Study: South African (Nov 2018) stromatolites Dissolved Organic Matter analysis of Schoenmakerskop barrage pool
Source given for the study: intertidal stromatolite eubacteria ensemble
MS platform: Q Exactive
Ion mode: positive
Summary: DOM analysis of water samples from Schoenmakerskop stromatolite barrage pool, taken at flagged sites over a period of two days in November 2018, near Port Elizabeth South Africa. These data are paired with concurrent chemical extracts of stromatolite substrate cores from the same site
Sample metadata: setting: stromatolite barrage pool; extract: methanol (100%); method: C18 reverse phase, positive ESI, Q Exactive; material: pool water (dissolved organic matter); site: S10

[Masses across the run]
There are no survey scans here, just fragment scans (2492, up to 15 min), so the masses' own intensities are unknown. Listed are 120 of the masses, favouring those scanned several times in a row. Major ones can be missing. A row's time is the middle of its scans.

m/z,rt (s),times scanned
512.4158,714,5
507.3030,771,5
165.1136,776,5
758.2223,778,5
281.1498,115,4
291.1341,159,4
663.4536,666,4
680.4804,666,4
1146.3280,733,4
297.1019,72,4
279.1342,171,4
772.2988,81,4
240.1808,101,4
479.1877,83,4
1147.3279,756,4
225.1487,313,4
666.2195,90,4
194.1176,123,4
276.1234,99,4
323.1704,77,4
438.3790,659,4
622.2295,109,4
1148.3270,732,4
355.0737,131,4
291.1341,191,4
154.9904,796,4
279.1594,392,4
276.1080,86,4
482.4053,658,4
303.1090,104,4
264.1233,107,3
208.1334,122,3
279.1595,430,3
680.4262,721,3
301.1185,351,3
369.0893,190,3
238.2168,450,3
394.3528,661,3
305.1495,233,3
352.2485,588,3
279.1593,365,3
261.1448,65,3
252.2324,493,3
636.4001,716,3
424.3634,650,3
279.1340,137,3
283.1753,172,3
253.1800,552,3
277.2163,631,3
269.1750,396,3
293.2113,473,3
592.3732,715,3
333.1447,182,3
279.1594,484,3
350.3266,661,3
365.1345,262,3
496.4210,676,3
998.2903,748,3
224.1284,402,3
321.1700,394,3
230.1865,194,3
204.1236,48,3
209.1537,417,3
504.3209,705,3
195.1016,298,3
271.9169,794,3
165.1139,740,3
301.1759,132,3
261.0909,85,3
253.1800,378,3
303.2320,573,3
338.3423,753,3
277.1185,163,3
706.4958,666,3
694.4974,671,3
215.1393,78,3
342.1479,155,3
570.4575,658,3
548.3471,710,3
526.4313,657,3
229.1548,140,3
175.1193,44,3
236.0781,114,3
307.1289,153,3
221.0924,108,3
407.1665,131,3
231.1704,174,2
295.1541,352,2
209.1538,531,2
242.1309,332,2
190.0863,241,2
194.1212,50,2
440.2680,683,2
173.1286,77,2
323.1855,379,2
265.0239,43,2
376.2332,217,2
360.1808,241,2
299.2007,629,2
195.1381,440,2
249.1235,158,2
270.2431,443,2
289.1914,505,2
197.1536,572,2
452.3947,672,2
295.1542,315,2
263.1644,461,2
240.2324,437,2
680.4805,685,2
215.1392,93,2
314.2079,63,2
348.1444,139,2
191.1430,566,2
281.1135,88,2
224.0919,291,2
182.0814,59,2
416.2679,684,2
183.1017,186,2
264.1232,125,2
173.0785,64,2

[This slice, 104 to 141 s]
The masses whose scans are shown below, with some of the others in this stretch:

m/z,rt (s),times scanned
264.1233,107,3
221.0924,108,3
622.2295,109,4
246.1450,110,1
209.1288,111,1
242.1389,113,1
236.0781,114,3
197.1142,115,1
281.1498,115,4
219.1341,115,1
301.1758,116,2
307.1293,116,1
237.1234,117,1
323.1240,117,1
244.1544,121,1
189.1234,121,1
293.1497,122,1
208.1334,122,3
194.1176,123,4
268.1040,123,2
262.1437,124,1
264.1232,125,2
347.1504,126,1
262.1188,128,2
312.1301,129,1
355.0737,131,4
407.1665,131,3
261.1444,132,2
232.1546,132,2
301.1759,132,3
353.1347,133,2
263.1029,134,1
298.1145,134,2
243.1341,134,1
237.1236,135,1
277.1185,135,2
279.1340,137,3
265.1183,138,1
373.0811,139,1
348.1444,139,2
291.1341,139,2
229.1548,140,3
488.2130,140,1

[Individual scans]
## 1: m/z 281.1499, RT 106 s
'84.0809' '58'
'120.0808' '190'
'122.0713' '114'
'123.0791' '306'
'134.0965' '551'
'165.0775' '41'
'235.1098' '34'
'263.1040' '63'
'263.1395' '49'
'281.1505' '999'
Likely formula C14H20N2O4 ([M+H]+, ion C14H21N2O4+). Estimated probability 0.84. Class: Carboxylic acids and derivatives.
Ranked candidates for C14H20N2O4 [M+H]+: CNC(Cc1ccccc1)C(=O)NC(C(=O)O)C(C)O (0.13) | 2-[[4-(dimethylamino)phenyl]methylamino]pentanedioic acid, CN(C)c1ccc(CNC(CCC(=O)O)C(=O)O)cc1 (0.06) | not listed (0.81)
Assigned peaks: 84.0809 C5H10N+ | 120.0808 C8H10N+ | 134.0965 C9H12N+ | 263.1395 C14H19N2O3+ (H2O lost) | 281.1505 C14H21N2O4+ precursor

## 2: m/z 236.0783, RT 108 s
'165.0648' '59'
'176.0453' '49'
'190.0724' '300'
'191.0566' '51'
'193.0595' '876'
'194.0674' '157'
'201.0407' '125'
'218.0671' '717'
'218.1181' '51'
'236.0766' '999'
Likely formula C9H9N5O3 ([M+H]+, ion C9H10N5O3+). Estimated probability 0.95. Class: Pteridines and derivatives.
Ranked candidates for C9H9N5O3 [M+H]+: 2-amino-6-(1-hydroxy-2-oxopropyl)-3H-pteridin-4-one, CC(=O)C(O)c1cnc2nc(N)[nH]c(=O)c2n1 (0.25) | CC(O)=Cc1nc2c(=O)[nH]c(N)nc2[nH]c1=O (0.07) | not listed (0.68)
Assigned peaks: 176.0453 C8H6N3O2+ (CH4N2O lost) | 190.0724 C8H8N5O+ (CH2O2 lost) | 191.0566 C8H7N4O2+ (CH3NO lost) | 193.0595 C7H7N5O2+• | 194.0674 C7H8N5O2+ (C2H2O lost) | 201.0407 C9H5N4O2+ (H2O + NH3 lost) | 218.0671 C9H8N5O2+ (H2O lost) | 236.0766 C9H10N5O3+ precursor

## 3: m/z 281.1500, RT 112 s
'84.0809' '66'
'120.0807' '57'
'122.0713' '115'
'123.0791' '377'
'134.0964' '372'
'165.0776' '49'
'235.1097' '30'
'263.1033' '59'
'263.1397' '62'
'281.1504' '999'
Likely formula C14H20N2O4 ([M+H]+, ion C14H21N2O4+). Estimated probability 0.83. Class: Carboxylic acids and derivatives.
Ranked candidates for C14H20N2O4 [M+H]+: CNC(Cc1ccccc1)C(=O)NC(C(=O)O)C(C)O (0.13) | 2-[[4-(dimethylamino)phenyl]methylamino]pentanedioic acid, CN(C)c1ccc(CNC(CCC(=O)O)C(=O)O)cc1 (0.06) | not listed (0.81)
Assigned peaks: 84.0809 C5H10N+ | 120.0807 C8H10N+ | 134.0964 C9H12N+ | 165.0776 C9H11NO2+• | 263.1397 C14H19N2O3+ (H2O lost) | 281.1504 C14H21N2O4+ precursor

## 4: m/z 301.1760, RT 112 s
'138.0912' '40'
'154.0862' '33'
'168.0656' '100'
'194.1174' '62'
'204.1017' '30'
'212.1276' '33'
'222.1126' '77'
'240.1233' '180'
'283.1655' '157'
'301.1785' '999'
Mass differences fit H2O to 283.1655. Small ions: 168.0656 C8H10NO3+, 154.0862 C8H12NO2+, 138.0912 C8H12NO+.

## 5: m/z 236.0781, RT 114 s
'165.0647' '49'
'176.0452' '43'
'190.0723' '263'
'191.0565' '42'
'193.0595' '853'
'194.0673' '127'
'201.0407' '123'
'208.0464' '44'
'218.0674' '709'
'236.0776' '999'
Likely formula C9H9N5O3 ([M+H]+, ion C9H10N5O3+). Estimated probability 0.95. Class: Pteridines and derivatives.
Ranked candidates for C9H9N5O3 [M+H]+: 2-amino-6-(1-hydroxy-2-oxopropyl)-3H-pteridin-4-one, CC(=O)C(O)c1cnc2nc(N)[nH]c(=O)c2n1 (0.25) | CC(O)=Cc1nc2c(=O)[nH]c(N)nc2[nH]c1=O (0.07) | not listed (0.68)
Assigned peaks: 176.0452 C8H6N3O2+ (CH4N2O lost) | 190.0723 C8H8N5O+ (CH2O2 lost) | 191.0565 C8H7N4O2+ (CH3NO lost) | 193.0595 C7H7N5O2+• | 194.0673 C7H8N5O2+ (C2H2O lost) | 201.0407 C9H5N4O2+ (H2O + NH3 lost) | 208.0464 C7H6N5O3+ (C2H4 lost) | 218.0674 C9H8N5O2+ (H2O lost) | 236.0776 C9H10N5O3+ precursor

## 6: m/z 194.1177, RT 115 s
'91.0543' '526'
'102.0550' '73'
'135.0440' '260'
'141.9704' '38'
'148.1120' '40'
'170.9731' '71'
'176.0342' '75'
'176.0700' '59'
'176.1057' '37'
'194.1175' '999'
Ion formula C11H16NO2+; adduct and structure open. Estimated probability 1.00.
Ranked candidates for C11H16NO2 [M]+: benzyl-(carboxymethyl)-dimethylazanium, C[N+](C)(CC(=O)O)Cc1ccccc1 (0.06) | (4-carboxyphenyl)methyl-trimethylazanium, C[N+](C)(C)Cc1ccc(C(=O)O)cc1 (0.04) | not listed (0.90)
Assigned peaks: 91.0543 C7H7+ | 102.0550 C4H8NO2+ (C7H8 lost) | 135.0440 C8H7O2+ (C3H9N lost) | 148.1120 C10H14N+ (CH2O2 lost) | 194.1175 C11H16NO2+ precursor

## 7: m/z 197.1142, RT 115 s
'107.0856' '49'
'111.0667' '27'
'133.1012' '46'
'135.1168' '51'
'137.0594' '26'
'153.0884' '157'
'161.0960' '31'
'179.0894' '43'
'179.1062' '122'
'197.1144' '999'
Tentative composition C7H13N6O+. This spectrum alone may not be enough to confirm it.

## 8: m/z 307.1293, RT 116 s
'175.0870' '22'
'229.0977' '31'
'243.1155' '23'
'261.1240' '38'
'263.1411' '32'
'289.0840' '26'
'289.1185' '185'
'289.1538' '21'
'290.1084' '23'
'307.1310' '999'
Mass differences fit H2O to 289.1185, CH2O2 to 261.1240, C5H8O4 to 175.0870. Ranked ion formulas (unconfirmed): C15H19N2O5+ 0.93. If right, neutral C15H18N2O5, [M+H]+. Under C15H19N2O5+: peaks explained: 289.1185 C15H17N2O4+, 261.1240 C14H17N2O3+, 229.0977 C13H13N2O2+, 175.0870 C10H11N2O+.

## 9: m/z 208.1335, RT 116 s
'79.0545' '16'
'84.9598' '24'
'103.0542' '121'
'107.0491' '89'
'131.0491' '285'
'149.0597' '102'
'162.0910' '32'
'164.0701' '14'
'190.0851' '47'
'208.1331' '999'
Ion formula C12H18NO2+; adduct and structure open. Estimated probability 1.00.
Assigned peaks: 79.0545 C6H7+ | 103.0542 C8H7+ | 107.0491 C7H7O+ | 131.0491 C9H7O+ | 149.0597 C9H9O2+ (C3H9N lost) | 162.0910 C10H12NO+ (C2H6O lost) | 164.0701 C9H10NO2+ (C3H8 lost) | 208.1331 C12H18NO2+ precursor

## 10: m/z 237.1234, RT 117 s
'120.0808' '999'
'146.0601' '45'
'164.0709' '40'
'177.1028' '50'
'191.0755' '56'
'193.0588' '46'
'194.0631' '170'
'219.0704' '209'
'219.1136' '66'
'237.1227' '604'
Likely formula C12H16N2O3 ([M+H]+, ion C12H17N2O3+). A better scan would help confirm this. Estimated probability 0.85.
Assigned peaks: 120.0808 C8H10N+ | 146.0601 C9H8NO+ (C3H9NO2 lost) | 177.1028 C10H13N2O+ (C2H4O2 lost) | 219.1136 C12H15N2O2+ (H2O lost) | 237.1227 C12H17N2O3+ precursor

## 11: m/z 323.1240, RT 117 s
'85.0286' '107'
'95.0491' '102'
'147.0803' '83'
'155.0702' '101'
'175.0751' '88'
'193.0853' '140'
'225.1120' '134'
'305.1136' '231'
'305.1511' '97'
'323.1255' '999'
Tentative composition C15H19N2O6+. A better scan would help confirm this. Estimated probability 0.77.
Ranked candidates for C15H18N2O6 [M+H]+: Dietziamide B, CC=C1NC(=O)C(C(C2=C(O)C(=CC)NC2=O)C(O)CO)=C1O (0.11) | O=C(O)C1=NC(C(=O)O)CC(C=CN2CCCCC2C(=O)O)=C1 (in silico) (0.08) | not listed (0.81)
Assigned peaks: 85.0286 C4H5O2+ | 95.0491 C6H7O+ | 147.0803 C10H11O+ | 155.0702 C8H11O3+ | 175.0751 C11H11O2+ | 193.0853 C11H13O3+ | 225.1120 C12H17O4+ (C3H2N2O2 lost) | 305.1136 C15H17N2O5+ (H2O lost) | 323.1255 C15H19N2O6+ precursor

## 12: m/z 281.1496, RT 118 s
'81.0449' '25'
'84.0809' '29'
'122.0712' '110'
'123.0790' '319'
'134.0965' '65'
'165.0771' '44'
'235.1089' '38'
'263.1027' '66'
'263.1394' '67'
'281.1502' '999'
Likely formula C14H20N2O4 ([M+H]+, ion C14H21N2O4+).

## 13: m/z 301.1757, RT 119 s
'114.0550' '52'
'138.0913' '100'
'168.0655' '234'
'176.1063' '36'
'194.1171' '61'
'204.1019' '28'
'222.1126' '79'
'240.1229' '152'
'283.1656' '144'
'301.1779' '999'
Mass differences fit H2O to 283.1656. Small ions: 168.0655 C8H10NO3+, 138.0913 C8H12NO+, 114.0550 C5H8NO2+.

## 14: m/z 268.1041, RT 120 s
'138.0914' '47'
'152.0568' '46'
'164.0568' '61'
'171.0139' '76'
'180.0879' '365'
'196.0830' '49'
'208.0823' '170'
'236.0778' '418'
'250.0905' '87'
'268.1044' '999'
Likely formula C10H13N5O4 ([M+H]+, ion C10H14N5O4+). Estimated probability 0.79.
Assigned peaks: 138.0914 C8H12NO+ | 152.0568 C5H6N5O+ | 164.0568 C6H6N5O+ | 171.0139 C4H3N4O4+ (C6H11N lost) | 180.0879 C7H10N5O+ (C3H4O3 lost) | 196.0830 C7H10N5O2+ (C3H4O2 lost) | 208.0823 C8H10N5O2+ (C2H4O2 lost) | 236.0778 C9H10N5O3+ (CH4O lost) | 268.1044 C10H14N5O4+ precursor

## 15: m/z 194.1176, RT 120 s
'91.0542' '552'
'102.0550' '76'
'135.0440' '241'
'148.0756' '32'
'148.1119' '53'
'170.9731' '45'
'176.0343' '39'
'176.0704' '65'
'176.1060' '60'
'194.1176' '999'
Ion formula C11H16NO2+; adduct and structure open. Estimated probability 0.99.
Assigned peaks: 91.0542 C7H7+ | 102.0550 C4H8NO2+ (C7H8 lost) | 135.0440 C8H7O2+ (C3H9N lost) | 148.0756 C9H10NO+ (C2H6O lost) | 148.1119 C10H14N+ (CH2O2 lost) | 176.1060 C11H14NO+ (H2O lost) | 194.1176 C11H16NO2+ precursor

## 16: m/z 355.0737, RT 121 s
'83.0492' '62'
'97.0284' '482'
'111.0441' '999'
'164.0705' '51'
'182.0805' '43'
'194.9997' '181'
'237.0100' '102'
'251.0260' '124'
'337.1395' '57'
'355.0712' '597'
Small ions: 111.0441 C6H7O2+, 97.0284 C5H5O2+, 83.0492 C5H7O+. Ranked ion formulas (unconfirmed): C9H15N4O11+ 0.48.

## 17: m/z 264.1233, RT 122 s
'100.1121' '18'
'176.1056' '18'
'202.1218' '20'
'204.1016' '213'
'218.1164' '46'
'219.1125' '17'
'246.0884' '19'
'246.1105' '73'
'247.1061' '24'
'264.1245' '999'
Likely formula C14H17NO4 ([M+H]+, ion C14H18NO4+). Estimated probability 0.75.
Assigned peaks: 100.1121 C6H14N+ | 202.1218 C13H16NO+ (CH2O3 lost) | 204.1016 C12H14NO2+ (C2H4O2 lost) | 264.1245 C14H18NO4+ precursor

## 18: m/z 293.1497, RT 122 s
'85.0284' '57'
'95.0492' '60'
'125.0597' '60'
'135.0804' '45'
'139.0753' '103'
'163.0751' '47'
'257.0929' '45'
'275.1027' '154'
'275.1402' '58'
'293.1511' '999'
Tentative composition C15H21N2O4+. Estimated probability 0.61.
Assigned peaks: 85.0284 C4H5O2+ | 95.0492 C6H7O+ | 125.0597 C7H9O2+ | 135.0804 C9H11O+ | 139.0753 C8H11O2+ | 163.0751 C10H11O2+ | 293.1511 C15H21N2O4+ precursor

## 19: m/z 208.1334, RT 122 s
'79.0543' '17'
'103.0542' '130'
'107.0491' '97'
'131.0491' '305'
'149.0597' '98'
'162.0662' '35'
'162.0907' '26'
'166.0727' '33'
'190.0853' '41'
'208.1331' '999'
Ion formula C12H18NO2+; adduct and structure open. Estimated probability 1.00.
Assigned peaks: 79.0543 C6H7+ | 103.0542 C8H7+ | 107.0491 C7H7O+ | 131.0491 C9H7O+ | 149.0597 C9H9O2+ (C3H9N lost) | 162.0907 C10H12NO+ (C2H6O lost) | 208.1331 C12H18NO2+ precursor

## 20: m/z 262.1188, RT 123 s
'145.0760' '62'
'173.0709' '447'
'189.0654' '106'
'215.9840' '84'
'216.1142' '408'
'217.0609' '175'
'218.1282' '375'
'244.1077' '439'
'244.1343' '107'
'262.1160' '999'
Likely formula C13H15N3O3 ([M+H]+, ion C13H16N3O3+). Estimated probability 0.79.
Assigned peaks: 145.0760 C9H9N2+ | 173.0709 C10H9N2O+ (C3H7NO2 lost) | 189.0654 C10H9N2O2+ (C3H7NO lost) | 217.0609 C11H9N2O3+ (C2H7N lost) | 218.1282 C12H16N3O+ (CO2 lost) | 244.1077 C13H14N3O2+ (H2O lost) | 262.1160 C13H16N3O3+ precursor

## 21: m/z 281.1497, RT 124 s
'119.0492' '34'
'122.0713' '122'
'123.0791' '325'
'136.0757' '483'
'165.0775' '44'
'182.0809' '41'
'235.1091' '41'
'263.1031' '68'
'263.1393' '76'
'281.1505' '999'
Likely formula C14H20N2O4 ([M+H]+, ion C14H21N2O4+). Estimated probability 0.96.
Assigned peaks: 119.0492 C8H7O+ | 136.0757 C8H10NO+ | 182.0809 C9H12NO3+ (C5H9NO lost) | 263.1393 C14H19N2O3+ (H2O lost) | 281.1505 C14H21N2O4+ precursor

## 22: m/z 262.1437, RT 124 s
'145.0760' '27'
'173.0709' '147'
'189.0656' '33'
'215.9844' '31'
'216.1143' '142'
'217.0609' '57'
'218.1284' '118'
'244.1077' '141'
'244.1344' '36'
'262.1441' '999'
Tentative composition C15H20NO3+. Another ion of the same compound would help confirm this.

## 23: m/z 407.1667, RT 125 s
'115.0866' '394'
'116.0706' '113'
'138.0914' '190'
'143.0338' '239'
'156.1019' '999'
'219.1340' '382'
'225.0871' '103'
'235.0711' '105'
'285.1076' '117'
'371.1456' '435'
Likely formula C16H26N2O10 ([M+H]+, ion C16H27N2O10+). Estimated probability 0.79.
Assigned peaks: 115.0866 C5H11N2O+ | 116.0706 C5H10NO2+ | 138.0914 C8H12NO+ | 143.0338 C6H7O4+ | 156.1019 C8H14NO2+ | 219.1340 C9H19N2O4+ | 225.0871 C10H13N2O4+ | 285.1076 C12H17N2O6+ | 371.1456 C16H23N2O8+ (2 H2O lost)

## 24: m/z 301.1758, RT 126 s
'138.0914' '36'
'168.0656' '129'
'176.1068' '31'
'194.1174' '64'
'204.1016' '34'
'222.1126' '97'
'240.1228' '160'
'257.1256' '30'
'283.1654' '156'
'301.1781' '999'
Mass differences fit H2O to 283.1654. Small ions: 168.0656 C8H10NO3+, 138.0914 C8H12NO+.

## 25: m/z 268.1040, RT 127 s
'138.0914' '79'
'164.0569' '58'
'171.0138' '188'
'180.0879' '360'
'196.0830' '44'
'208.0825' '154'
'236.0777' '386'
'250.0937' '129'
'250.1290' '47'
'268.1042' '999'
Likely formula C10H13N5O4 ([M+H]+, ion C10H14N5O4+). Estimated probability 0.78.
Assigned peaks: 138.0914 C8H12NO+ | 164.0569 C6H6N5O+ | 180.0879 C7H10N5O+ (C3H4O3 lost) | 196.0830 C7H10N5O2+ (C3H4O2 lost) | 208.0825 C8H10N5O2+ (C2H4O2 lost) | 236.0777 C9H10N5O3+ (CH4O lost) | 250.0937 C10H12N5O3+ (H2O lost) | 268.1042 C10H14N5O4+ precursor

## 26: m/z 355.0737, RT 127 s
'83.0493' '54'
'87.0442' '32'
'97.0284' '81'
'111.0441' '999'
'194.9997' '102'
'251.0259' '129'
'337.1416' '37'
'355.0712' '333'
Small ions: 111.0441 C6H7O2+, 97.0284 C5H5O2+, 83.0493 C5H7O+. Ranked ion formulas (unconfirmed): C9H15N4O11+ 0.38.

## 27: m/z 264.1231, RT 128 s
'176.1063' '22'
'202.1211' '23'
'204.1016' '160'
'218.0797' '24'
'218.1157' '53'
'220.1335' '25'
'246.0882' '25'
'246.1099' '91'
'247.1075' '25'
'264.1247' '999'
Mass differences fit CO2 to 220.1335, C2H4O2 to 204.1016.

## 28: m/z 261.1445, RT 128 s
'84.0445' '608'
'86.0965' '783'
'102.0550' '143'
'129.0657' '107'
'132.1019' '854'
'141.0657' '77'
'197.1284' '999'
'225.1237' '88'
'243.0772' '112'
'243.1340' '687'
Ion formula C11H21N2O5+; adduct and structure open. Estimated probability 1.00. Class: Carboxylic acids and derivatives.
Assigned peaks: 84.0445 C4H6NO+ | 86.0965 C5H12N+ | 102.0550 C4H8NO2+ | 129.0657 C5H9N2O2+ | 132.1019 C6H14NO2+ | 141.0657 C6H9N2O2+ | 197.1284 C10H17N2O2+ (CH2O2 + H2O lost) | 225.1237 C11H17N2O3+ (2 H2O lost) | 243.1340 C11H19N2O4+ (H2O lost)

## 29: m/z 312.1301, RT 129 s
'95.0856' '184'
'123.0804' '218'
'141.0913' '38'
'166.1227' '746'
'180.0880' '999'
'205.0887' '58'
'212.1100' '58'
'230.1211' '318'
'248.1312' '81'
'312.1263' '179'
Mass differences fit C5H8O4 to 180.0880. Small ions: 166.1227 C10H16NO+, 123.0804 C8H11O+, 95.0856 C7H11+. Ranked ion formulas (unconfirmed): C12H26NO4S2+ 0.16.

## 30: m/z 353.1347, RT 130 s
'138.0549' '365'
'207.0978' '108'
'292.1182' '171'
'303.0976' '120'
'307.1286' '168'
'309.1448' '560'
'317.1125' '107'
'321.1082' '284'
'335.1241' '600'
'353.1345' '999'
Ion formula C16H21N2O7+; adduct and structure open. Estimated probability 0.98.
Assigned peaks: 138.0549 C7H8NO2+ | 207.0978 C7H15N2O5+ | 292.1182 C15H18NO5+ (CH3NO2 lost) | 303.0976 C15H15N2O5+ | 307.1286 C15H19N2O5+ (CH2O2 lost) | 309.1448 C15H21N2O5+ (CO2 lost) | 317.1125 C16H17N2O5+ (2 H2O lost) | 321.1082 C15H17N2O6+ (CH4O lost) | 335.1241 C16H19N2O6+ (H2O lost) | 353.1345 C16H21N2O7+ precursor

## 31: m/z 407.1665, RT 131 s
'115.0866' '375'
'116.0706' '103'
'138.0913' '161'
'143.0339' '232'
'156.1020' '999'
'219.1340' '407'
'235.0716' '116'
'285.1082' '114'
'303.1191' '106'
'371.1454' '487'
Likely formula C16H26N2O10 ([M+H]+, ion C16H27N2O10+). Estimated probability 0.79.
Assigned peaks: 115.0866 C5H11N2O+ | 116.0706 C5H10NO2+ | 138.0913 C8H12NO+ | 143.0339 C6H7O4+ | 156.1020 C8H14NO2+ | 219.1340 C9H19N2O4+ | 285.1082 C12H17N2O6+ | 303.1191 C12H19N2O7+ | 371.1454 C16H23N2O8+ (2 H2O lost)

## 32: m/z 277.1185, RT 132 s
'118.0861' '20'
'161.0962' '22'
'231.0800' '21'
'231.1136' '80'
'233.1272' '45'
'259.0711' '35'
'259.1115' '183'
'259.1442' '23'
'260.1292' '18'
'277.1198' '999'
Ion formula C14H17N2O4+; adduct and structure open. A better scan would help confirm this.

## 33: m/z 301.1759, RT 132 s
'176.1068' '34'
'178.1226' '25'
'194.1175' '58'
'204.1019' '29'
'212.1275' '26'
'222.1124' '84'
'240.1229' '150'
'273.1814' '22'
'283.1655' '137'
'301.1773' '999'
Ion formula C14H25N2O5+; adduct and structure open. Estimated probability 0.94.
Assigned peaks: 176.1068 C11H14NO+ | 178.1226 C11H16NO+ | 194.1175 C11H16NO2+ | 204.1019 C12H14NO2+ | 212.1275 C11H18NO3+ (C3H7NO2 lost) | 222.1124 C12H16NO3+ | 240.1229 C12H18NO4+ (C2H7NO lost) | 273.1814 C13H25N2O4+ (CO lost) | 283.1655 C14H23N2O4+ (H2O lost) | 301.1773 C14H25N2O5+ precursor

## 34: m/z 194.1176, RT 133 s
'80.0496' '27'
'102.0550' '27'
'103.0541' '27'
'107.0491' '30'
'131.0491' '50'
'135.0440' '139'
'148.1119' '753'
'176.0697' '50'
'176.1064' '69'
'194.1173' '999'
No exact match. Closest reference: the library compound, CCNC(Cc1ccc(O)c(O)c1)C(=O)O ([M+H]+ 226.1074), shifted by -31.9898 (-O2). 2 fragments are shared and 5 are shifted. Formula C11H15NO2, [M+H]+. The link is tentative.
Assigned peaks: 102.0550 C4H8NO2+ (C7H8 lost) | 103.0541 C8H7+ (C3H9NO2 lost) | 107.0491 C7H7O+ (C4H9NO lost) | 131.0491 C9H7O+ | 135.0440 C8H7O2+ (C3H9N lost) | 148.1119 C10H14N+ (CH2O2 lost) | 176.1064 C11H14NO+ (H2O lost) | 194.1173 C11H16NO2+ precursor

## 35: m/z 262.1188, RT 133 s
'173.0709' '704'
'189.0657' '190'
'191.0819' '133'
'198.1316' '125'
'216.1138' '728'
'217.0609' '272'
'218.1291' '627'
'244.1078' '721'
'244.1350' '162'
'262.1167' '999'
Likely formula C13H15N3O3 ([M+H]+, ion C13H16N3O3+). Estimated probability 0.80.
Assigned peaks: 173.0709 C10H9N2O+ (C3H7NO2 lost) | 189.0657 C10H9N2O2+ (C3H7NO lost) | 191.0819 C10H11N2O2+ (C3H5NO lost) | 216.1138 C12H14N3O+ (CH2O2 lost) | 217.0609 C11H9N2O3+ (C2H7N lost) | 218.1291 C12H16N3O+ (CO2 lost) | 244.1078 C13H14N3O2+ (H2O lost) | 262.1167 C13H16N3O3+ precursor

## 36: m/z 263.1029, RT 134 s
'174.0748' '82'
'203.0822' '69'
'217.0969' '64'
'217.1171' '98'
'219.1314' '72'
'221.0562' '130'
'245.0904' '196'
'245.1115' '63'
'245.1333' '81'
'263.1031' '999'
Tentative composition C13H15N2O4+.

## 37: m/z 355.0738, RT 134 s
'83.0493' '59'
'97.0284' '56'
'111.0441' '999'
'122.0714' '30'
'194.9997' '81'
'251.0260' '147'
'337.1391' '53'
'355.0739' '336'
Small ions: 111.0441 C6H7O2+, 97.0284 C5H5O2+, 83.0493 C5H7O+. Ranked ion formulas (unconfirmed): C9H15N4O11+ 0.14.

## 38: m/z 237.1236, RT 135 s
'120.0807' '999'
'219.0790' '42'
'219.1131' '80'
Likely formula C12H16N2O3 ([M+H]+, ion C12H17N2O3+). Estimated probability 0.95.
Ranked candidates for C12H16N2O3 [M+H]+: 2-(ethylcarbamoylamino)-3-phenylpropanoic acid, CCNC(=O)NC(Cc1ccccc1)C(=O)O (0.14) | Ala-phe, CC(N)C(=O)NC(Cc1ccccc1)C(=O)O (0.11) | beta-Ala-Phe, NCCC(=O)NC(Cc1ccccc1)C(=O)O (0.05) | not listed (0.70)
Assigned peaks: 120.0807 C8H10N+ | 219.1131 C12H15N2O2+ (H2O lost)

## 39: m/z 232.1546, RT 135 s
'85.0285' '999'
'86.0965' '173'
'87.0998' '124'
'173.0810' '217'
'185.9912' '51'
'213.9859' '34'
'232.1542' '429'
Lipid: CAR 4:0 (C11H21NO4, [M+H]+).
Assigned peaks: 85.0285 C4H5O2+ | 86.0965 C5H12N+ | 173.0810 C8H13O4+ (C3H9N lost) | 232.1542 C11H22NO4+ precursor

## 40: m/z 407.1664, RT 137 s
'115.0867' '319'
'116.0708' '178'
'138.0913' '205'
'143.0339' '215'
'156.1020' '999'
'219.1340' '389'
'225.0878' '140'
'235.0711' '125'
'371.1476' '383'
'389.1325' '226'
Likely formula C16H26N2O10 ([M+H]+, ion C16H27N2O10+). Estimated probability 0.77.
Assigned peaks: 115.0867 C5H11N2O+ | 116.0708 C5H10NO2+ | 138.0913 C8H12NO+ | 143.0339 C6H7O4+ | 156.1020 C8H14NO2+ | 219.1340 C9H19N2O4+ | 225.0878 C10H13N2O4+ | 389.1325 C16H23NO10+•

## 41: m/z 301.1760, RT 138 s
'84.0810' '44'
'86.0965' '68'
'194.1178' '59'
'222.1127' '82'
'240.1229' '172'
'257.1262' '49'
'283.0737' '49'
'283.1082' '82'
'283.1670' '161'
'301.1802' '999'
Small ions: 86.0965 C5H12N+, 84.0810 C5H10N+.

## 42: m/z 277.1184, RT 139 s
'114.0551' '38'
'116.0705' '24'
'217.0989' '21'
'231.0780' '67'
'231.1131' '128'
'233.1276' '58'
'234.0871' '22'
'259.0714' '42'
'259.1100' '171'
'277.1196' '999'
Ion formula C14H17N2O4+; adduct and structure open. A better scan would help confirm this.

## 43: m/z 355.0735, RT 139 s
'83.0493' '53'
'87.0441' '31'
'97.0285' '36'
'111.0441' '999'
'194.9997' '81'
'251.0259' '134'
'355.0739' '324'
Ranked ion formulas (unconfirmed): C19H16O5P+ 0.83; C20H16ClO4+ 0.10. If right, neutral C19H15O5P, [M+H]+. Under C19H16O5P+: fragment formulas: 111.0441 C6H7O2+, 83.0493 C5H7O+.

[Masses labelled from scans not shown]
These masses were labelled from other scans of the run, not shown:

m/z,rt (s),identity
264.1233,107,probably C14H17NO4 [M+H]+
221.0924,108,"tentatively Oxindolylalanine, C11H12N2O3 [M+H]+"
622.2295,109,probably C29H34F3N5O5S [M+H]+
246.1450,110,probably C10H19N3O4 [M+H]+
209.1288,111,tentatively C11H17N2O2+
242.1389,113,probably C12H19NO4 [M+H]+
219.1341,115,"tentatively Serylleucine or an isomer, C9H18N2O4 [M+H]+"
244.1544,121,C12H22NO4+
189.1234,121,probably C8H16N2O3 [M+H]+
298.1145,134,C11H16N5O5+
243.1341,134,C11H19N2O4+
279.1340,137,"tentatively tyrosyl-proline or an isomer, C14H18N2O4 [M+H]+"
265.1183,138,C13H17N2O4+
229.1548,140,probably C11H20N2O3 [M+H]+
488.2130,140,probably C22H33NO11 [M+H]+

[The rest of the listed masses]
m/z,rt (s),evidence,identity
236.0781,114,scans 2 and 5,probably C9H9N5O3 [M+H]+
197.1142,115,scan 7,tentatively C7H13N6O+
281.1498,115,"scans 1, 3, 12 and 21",probably C14H20N2O4 [M+H]+
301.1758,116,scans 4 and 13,not assigned
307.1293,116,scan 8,not assigned
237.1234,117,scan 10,probably C12H16N2O3 [M+H]+
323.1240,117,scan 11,tentatively C15H19N2O6+
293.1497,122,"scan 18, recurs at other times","tentatively C15H21N2O4+ (perhaps background, or a peak's tail)"
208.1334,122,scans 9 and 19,C12H18NO2+
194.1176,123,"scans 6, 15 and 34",probably C11H15NO2 [M+H]+
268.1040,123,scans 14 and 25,probably C10H13N5O4 [M+H]+
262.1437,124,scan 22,tentatively C15H20NO3+
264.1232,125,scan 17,probably C14H17NO4 [M+H]+
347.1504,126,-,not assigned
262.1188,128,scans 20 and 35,probably C13H15N3O3 [M+H]+
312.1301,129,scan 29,not assigned
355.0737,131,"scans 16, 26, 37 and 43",not assigned
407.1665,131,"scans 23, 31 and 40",probably C16H26N2O10 [M+H]+
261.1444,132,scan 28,C11H21N2O5+
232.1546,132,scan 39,"CAR 4:0, C11H21NO4 [M+H]+"
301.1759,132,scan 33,C14H25N2O5+
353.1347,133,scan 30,C16H21N2O7+
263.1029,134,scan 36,tentatively C13H15N2O4+
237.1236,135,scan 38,probably C12H16N2O3 [M+H]+
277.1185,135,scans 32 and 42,probably C14H17N2O4+
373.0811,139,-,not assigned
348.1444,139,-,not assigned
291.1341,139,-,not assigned